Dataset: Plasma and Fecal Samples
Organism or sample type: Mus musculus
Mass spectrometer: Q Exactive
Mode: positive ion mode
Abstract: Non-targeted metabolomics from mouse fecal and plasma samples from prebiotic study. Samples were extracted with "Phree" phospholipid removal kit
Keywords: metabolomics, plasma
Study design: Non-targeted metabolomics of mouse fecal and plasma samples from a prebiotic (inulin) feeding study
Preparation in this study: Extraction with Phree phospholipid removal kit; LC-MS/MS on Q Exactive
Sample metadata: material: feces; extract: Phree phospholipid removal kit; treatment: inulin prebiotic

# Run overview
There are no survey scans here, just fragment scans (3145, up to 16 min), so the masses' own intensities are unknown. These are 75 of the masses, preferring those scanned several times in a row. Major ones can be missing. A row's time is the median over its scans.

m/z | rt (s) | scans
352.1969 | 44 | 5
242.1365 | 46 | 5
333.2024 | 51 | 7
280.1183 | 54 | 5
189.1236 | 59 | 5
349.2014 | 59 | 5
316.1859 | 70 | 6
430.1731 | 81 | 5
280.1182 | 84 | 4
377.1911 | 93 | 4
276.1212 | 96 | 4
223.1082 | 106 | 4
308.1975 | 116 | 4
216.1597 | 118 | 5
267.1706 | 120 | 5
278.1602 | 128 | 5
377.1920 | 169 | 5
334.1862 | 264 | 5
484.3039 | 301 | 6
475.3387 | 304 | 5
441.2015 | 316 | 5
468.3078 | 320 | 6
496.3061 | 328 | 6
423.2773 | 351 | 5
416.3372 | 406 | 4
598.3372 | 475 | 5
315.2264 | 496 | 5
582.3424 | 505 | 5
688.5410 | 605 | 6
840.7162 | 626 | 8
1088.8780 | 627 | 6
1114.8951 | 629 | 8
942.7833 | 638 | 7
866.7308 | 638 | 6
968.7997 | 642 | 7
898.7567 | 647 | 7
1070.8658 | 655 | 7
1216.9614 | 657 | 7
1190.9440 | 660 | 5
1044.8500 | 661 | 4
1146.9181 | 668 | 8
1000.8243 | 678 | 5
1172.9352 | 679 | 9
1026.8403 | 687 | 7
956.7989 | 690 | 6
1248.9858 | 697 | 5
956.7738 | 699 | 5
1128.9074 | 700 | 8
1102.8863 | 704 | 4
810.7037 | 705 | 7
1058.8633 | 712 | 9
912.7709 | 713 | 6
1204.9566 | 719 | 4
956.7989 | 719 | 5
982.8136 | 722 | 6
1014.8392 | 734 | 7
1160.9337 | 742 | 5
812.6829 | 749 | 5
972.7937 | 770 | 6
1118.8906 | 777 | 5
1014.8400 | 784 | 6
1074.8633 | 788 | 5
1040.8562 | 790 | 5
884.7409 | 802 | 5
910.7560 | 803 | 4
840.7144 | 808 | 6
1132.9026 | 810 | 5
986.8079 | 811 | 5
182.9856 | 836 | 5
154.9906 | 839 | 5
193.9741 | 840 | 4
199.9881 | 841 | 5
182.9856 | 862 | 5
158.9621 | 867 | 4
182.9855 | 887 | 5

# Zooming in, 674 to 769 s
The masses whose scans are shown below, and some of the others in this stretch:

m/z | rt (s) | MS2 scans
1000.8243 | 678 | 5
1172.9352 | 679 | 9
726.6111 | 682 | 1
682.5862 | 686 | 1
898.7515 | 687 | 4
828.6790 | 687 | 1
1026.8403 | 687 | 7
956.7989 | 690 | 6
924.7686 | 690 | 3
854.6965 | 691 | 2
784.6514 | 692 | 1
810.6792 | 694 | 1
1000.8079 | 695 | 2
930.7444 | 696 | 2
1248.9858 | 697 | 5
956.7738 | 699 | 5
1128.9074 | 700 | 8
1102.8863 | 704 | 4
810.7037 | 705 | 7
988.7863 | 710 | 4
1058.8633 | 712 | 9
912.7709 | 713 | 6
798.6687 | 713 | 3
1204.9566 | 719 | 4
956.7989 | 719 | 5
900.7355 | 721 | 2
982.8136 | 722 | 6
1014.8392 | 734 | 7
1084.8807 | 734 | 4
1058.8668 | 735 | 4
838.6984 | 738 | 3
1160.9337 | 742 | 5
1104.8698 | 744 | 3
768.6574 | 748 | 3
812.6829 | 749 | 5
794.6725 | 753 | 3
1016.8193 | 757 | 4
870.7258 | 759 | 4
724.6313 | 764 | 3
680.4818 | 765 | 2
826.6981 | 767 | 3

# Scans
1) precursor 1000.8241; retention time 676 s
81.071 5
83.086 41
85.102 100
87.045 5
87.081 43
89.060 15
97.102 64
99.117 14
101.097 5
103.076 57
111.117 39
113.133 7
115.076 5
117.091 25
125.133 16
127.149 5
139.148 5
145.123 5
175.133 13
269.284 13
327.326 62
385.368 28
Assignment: Low-mass fragments fit 139.148 C10H19+, 127.149 C9H19+, 125.133 C9H17+, 117.091 C6H13O2+, 113.133 C8H17+, 111.117 C8H15+, 103.076 C5H11O2+, 99.117 C7H15+, 97.102 C7H13+, 89.060 C4H9O2+, 87.081 C5H11O+, 87.045 C4H7O2+, 85.102 C6H13+, 83.086 C6H11+. No formula scored well. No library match.

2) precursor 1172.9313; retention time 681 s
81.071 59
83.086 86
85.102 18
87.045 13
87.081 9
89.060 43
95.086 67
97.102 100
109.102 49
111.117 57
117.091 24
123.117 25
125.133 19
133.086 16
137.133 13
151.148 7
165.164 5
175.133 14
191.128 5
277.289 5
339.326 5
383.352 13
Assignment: Low-mass fragments fit 151.148 C11H19+, 137.133 C10H17+, 133.086 C6H13O3+, 125.133 C9H17+, 123.117 C9H15+, 117.091 C6H13O2+, 111.117 C8H15+, 109.102 C8H13+, 97.102 C7H13+, 95.086 C7H11+, 89.060 C4H9O2+, 87.081 C5H11O+, 87.045 C4H7O2+, 85.102 C6H13+, 83.086 C6H11+, 81.071 C6H9+. No formula scored well. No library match.

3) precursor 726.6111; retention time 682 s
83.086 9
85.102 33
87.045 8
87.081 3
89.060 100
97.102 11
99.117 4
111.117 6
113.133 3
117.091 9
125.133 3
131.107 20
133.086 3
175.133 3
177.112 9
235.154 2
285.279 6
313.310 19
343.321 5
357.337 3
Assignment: Low-mass fragments fit 131.107 C7H15O2+, 117.091 C6H13O2+, 111.117 C8H15+, 97.102 C7H13+, 89.060 C4H9O2+, 87.045 C4H7O2+, 85.102 C6H13+, 83.086 C6H11+. No formula scored well. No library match.

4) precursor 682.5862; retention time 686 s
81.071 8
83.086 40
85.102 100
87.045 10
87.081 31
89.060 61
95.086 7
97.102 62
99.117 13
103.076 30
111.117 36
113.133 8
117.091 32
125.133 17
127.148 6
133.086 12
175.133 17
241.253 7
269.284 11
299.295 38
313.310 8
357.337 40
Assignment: Best ion formula, uncertain: C37H80NO9+.
Annotated peaks: 357.337 C22H45O3+; 313.310 C20H41O2+; 299.295 C19H39O2+; 269.284 C18H37O+; 241.253 C16H33O+; 175.133 C9H19O3+; 127.148 C9H19+; 125.133 C9H17+; 117.091 C6H13O2+; 113.133 C8H17+; 111.117 C8H15+; 103.076 C5H11O2+; 99.117 C7H15+; 97.102 C7H13+; 95.086 C7H11+; 87.081 C5H11O+; 87.045 C4H7O2+; 85.102 C6H13+; 83.086 C6H11+; 81.071 C6H9+

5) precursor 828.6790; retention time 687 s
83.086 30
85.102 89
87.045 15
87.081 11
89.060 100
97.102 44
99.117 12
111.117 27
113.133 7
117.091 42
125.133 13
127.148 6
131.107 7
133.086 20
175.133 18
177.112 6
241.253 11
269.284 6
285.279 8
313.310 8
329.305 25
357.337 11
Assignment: C44H94NO12+; most likely C44H90O12 as [M+NH4]+. No structure assigned.
Annotated peaks: 357.337 C22H45O3+; 329.305 C20H41O3+; 313.310 C20H41O2+; 285.279 C18H37O2+; 269.284 C18H37O+; 241.253 C16H33O+; 175.133 C9H19O3+; 131.107 C7H15O2+; 127.148 C9H19+; 125.133 C9H17+; 117.091 C6H13O2+; 113.133 C8H17+; 111.117 C8H15+; 99.117 C7H15+; 97.102 C7H13+; 87.081 C5H11O+; 87.045 C4H7O2+; 85.102 C6H13+; 83.086 C6H11+

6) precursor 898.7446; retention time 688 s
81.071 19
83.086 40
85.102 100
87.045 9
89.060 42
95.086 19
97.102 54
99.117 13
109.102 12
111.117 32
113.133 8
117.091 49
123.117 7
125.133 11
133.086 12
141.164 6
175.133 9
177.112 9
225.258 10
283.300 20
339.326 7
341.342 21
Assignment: Low-mass fragments fit 141.164 C10H21+, 133.086 C6H13O3+, 125.133 C9H17+, 123.117 C9H15+, 117.091 C6H13O2+, 113.133 C8H17+, 111.117 C8H15+, 109.102 C8H13+, 99.117 C7H15+, 97.102 C7H13+, 95.086 C7H11+, 89.060 C4H9O2+, 87.045 C4H7O2+, 85.102 C6H13+, 83.086 C6H11+, 81.071 C6H9+. No formula scored well. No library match.

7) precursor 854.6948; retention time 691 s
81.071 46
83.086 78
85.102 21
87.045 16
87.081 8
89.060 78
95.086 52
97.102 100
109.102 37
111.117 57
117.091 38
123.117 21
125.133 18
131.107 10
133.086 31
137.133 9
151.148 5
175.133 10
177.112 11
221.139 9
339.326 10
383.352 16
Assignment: Best ion formula, uncertain: C46H96NO12+. Another ion of the same compound would help confirm this.
Annotated peaks: 383.352 C24H47O3+; 339.326 C22H43O2+; 175.133 C9H19O3+; 151.148 C11H19+; 137.133 C10H17+; 131.107 C7H15O2+; 125.133 C9H17+; 123.117 C9H15+; 117.091 C6H13O2+; 111.117 C8H15+; 109.102 C8H13+; 97.102 C7H13+; 95.086 C7H11+; 87.081 C5H11O+; 87.045 C4H7O2+; 85.102 C6H13+; 83.086 C6H11+; 81.071 C6H9+

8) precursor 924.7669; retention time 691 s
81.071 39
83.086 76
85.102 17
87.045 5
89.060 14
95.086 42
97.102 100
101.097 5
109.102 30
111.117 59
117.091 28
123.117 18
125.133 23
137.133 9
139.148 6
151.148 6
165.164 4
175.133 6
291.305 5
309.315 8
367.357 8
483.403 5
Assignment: Low-mass fragments fit 151.148 C11H19+, 139.148 C10H19+, 137.133 C10H17+, 125.133 C9H17+, 123.117 C9H15+, 117.091 C6H13O2+, 111.117 C8H15+, 109.102 C8H13+, 97.102 C7H13+, 95.086 C7H11+, 89.060 C4H9O2+, 85.102 C6H13+, 83.086 C6H11+, 81.071 C6H9+. No formula scored well. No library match.

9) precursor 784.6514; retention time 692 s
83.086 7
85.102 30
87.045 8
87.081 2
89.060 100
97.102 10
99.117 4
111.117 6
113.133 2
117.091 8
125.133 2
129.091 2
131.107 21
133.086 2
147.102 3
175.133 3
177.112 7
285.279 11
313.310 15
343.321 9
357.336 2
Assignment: Best ion formula, uncertain: C42H90NO11+.
Annotated peaks: 343.321 C21H43O3+; 313.310 C20H41O2+; 285.279 C18H37O2+; 131.107 C7H15O2+; 117.091 C6H13O2+; 111.117 C8H15+; 97.102 C7H13+; 87.045 C4H7O2+; 85.102 C6H13+; 83.086 C6H11+

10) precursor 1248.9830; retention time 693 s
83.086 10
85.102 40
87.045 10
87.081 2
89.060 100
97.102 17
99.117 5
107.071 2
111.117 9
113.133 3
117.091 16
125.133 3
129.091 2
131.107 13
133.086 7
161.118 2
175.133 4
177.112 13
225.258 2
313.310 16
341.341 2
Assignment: Low-mass fragments fit 133.086 C6H13O3+, 131.107 C7H15O2+, 117.091 C6H13O2+, 111.117 C8H15+, 99.117 C7H15+, 97.102 C7H13+, 89.060 C4H9O2+, 87.045 C4H7O2+, 85.102 C6H13+, 83.086 C6H11+. No formula scored well. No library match.

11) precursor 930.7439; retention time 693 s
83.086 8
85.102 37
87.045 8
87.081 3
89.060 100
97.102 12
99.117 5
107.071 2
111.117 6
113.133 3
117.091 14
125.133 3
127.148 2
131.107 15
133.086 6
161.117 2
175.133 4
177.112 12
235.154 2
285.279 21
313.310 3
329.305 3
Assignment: Best ion formula, uncertain: C49H104NO14+.
Annotated peaks: 285.279 C18H37O2+; 175.133 C9H19O3+; 131.107 C7H15O2+; 117.091 C6H13O2+; 111.117 C8H15+; 99.117 C7H15+; 97.102 C7H13+; 87.045 C4H7O2+; 85.102 C6H13+; 83.086 C6H11+

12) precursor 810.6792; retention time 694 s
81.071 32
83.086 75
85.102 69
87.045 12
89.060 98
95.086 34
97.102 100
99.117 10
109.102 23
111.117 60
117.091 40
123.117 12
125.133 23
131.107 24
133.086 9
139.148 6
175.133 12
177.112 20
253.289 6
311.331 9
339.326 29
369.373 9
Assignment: Low-mass fragments fit 139.148 C10H19+, 131.107 C7H15O2+, 125.133 C9H17+, 123.117 C9H15+, 117.091 C6H13O2+, 111.117 C8H15+, 109.102 C8H13+, 99.117 C7H15+, 97.102 C7H13+, 95.086 C7H11+, 89.060 C4H9O2+, 87.045 C4H7O2+, 85.102 C6H13+, 83.086 C6H11+, 81.071 C6H9+. No formula scored well. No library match.

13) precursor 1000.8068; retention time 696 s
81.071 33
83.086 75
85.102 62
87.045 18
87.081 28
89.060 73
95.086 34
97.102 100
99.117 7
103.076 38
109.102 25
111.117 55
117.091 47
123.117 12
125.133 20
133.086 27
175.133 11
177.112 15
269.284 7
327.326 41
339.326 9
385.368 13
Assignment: Low-mass fragments fit 133.086 C6H13O3+, 125.133 C9H17+, 123.117 C9H15+, 117.091 C6H13O2+, 111.117 C8H15+, 109.102 C8H13+, 103.076 C5H11O2+, 99.117 C7H15+, 97.102 C7H13+, 95.086 C7H11+, 89.060 C4H9O2+, 87.081 C5H11O+, 87.045 C4H7O2+, 85.102 C6H13+, 83.086 C6H11+, 81.071 C6H9+. No formula scored well. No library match.

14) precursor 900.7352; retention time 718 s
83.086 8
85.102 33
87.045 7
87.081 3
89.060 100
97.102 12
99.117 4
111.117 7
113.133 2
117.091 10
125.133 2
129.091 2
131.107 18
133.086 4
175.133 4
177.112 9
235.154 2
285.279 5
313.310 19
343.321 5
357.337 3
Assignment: C48H102NO13+; most likely C48H98O13 as [M+NH4]+. No structure assigned. Class: Organooxygen compounds.
Annotated peaks: 343.321 C21H43O3+; 313.310 C20H41O2+; 285.279 C18H37O2+; 175.133 C9H19O3+; 131.107 C7H15O2+; 117.091 C6H13O2+; 111.117 C8H15+; 99.117 C7H15+; 97.102 C7H13+; 87.045 C4H7O2+; 85.102 C6H13+; 83.086 C6H11+

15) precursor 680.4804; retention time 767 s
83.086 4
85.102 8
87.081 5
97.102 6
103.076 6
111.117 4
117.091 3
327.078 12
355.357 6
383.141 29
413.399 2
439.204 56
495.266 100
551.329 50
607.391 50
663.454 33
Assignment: [M+NH4]+ of C42H63O4P, probably Tris(2,4-di-tert-butylphenyl)phosphate, CC(C)(C)c1ccc(OP(=O)(Oc2ccc(C(C)(C)C)cc2C(C)(C)C)Oc2ccc(C(C)(C)C)cc2C(C)(C)C)c(C(C)(C)C)c1. Class: Organic phosphoric acids and derivatives.
Annotated peaks: 663.454 C42H64O4P+ loss of NH3; 607.391 C38H56O4P+ loss of C4H11N; 551.329 C34H48O4P+; 495.266 C30H40O4P+; 439.204 C26H32O4P+; 383.141 C22H24O4P+; 327.078 C18H16O4P+; 97.102 C7H13+; 87.081 C5H11O+; 85.102 C6H13+
Possible structures for C42H63O4P [M+NH4]+ (probability): Tris(2,4-di-tert-butylphenyl)phosphate, CC(C)(C)c1ccc(OP(=O)(Oc2ccc(C(C)(C)C)cc2C(C)(C)C)Oc2ccc(C(C)(C)C)cc2C(C)(C)C)c(C(C)(C)C)c1, p=0.83; none of these, p=0.17

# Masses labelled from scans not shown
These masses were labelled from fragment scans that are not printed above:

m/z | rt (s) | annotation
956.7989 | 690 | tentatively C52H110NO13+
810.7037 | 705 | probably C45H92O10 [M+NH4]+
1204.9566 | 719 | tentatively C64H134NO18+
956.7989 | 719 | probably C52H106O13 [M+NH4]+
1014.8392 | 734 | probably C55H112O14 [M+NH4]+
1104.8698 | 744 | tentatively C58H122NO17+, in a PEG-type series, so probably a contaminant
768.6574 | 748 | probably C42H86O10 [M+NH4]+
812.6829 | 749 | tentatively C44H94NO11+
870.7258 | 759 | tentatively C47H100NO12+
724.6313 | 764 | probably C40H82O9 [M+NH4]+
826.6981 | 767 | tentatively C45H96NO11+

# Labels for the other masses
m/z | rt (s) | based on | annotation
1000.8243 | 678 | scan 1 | not assigned
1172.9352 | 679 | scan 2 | not assigned
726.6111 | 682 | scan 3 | not assigned
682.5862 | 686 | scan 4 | tentatively C37H80NO9+
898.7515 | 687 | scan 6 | not assigned
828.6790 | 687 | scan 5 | probably C44H90O12 [M+NH4]+
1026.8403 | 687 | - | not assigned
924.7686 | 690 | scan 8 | not assigned
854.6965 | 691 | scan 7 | tentatively C46H96NO12+
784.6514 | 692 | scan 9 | tentatively C42H90NO11+
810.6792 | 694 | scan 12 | not assigned
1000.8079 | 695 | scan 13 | not assigned
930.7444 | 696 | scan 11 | tentatively C49H104NO14+
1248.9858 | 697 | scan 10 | not assigned
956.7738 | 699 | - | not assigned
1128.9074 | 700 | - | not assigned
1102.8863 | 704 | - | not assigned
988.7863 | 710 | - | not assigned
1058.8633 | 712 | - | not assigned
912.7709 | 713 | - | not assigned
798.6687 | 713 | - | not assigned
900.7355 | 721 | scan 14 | probably C48H98O13 [M+NH4]+
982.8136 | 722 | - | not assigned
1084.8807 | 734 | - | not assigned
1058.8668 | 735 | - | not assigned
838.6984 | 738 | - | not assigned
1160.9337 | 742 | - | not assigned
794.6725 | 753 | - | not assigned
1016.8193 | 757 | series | probably an ethoxylated polymer, in a series with steps of C2H4O
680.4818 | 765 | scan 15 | likely Tris(2,4-di-tert-butylphenyl)phosphate, C42H63O4P [M+NH4]+, usually a lab contaminant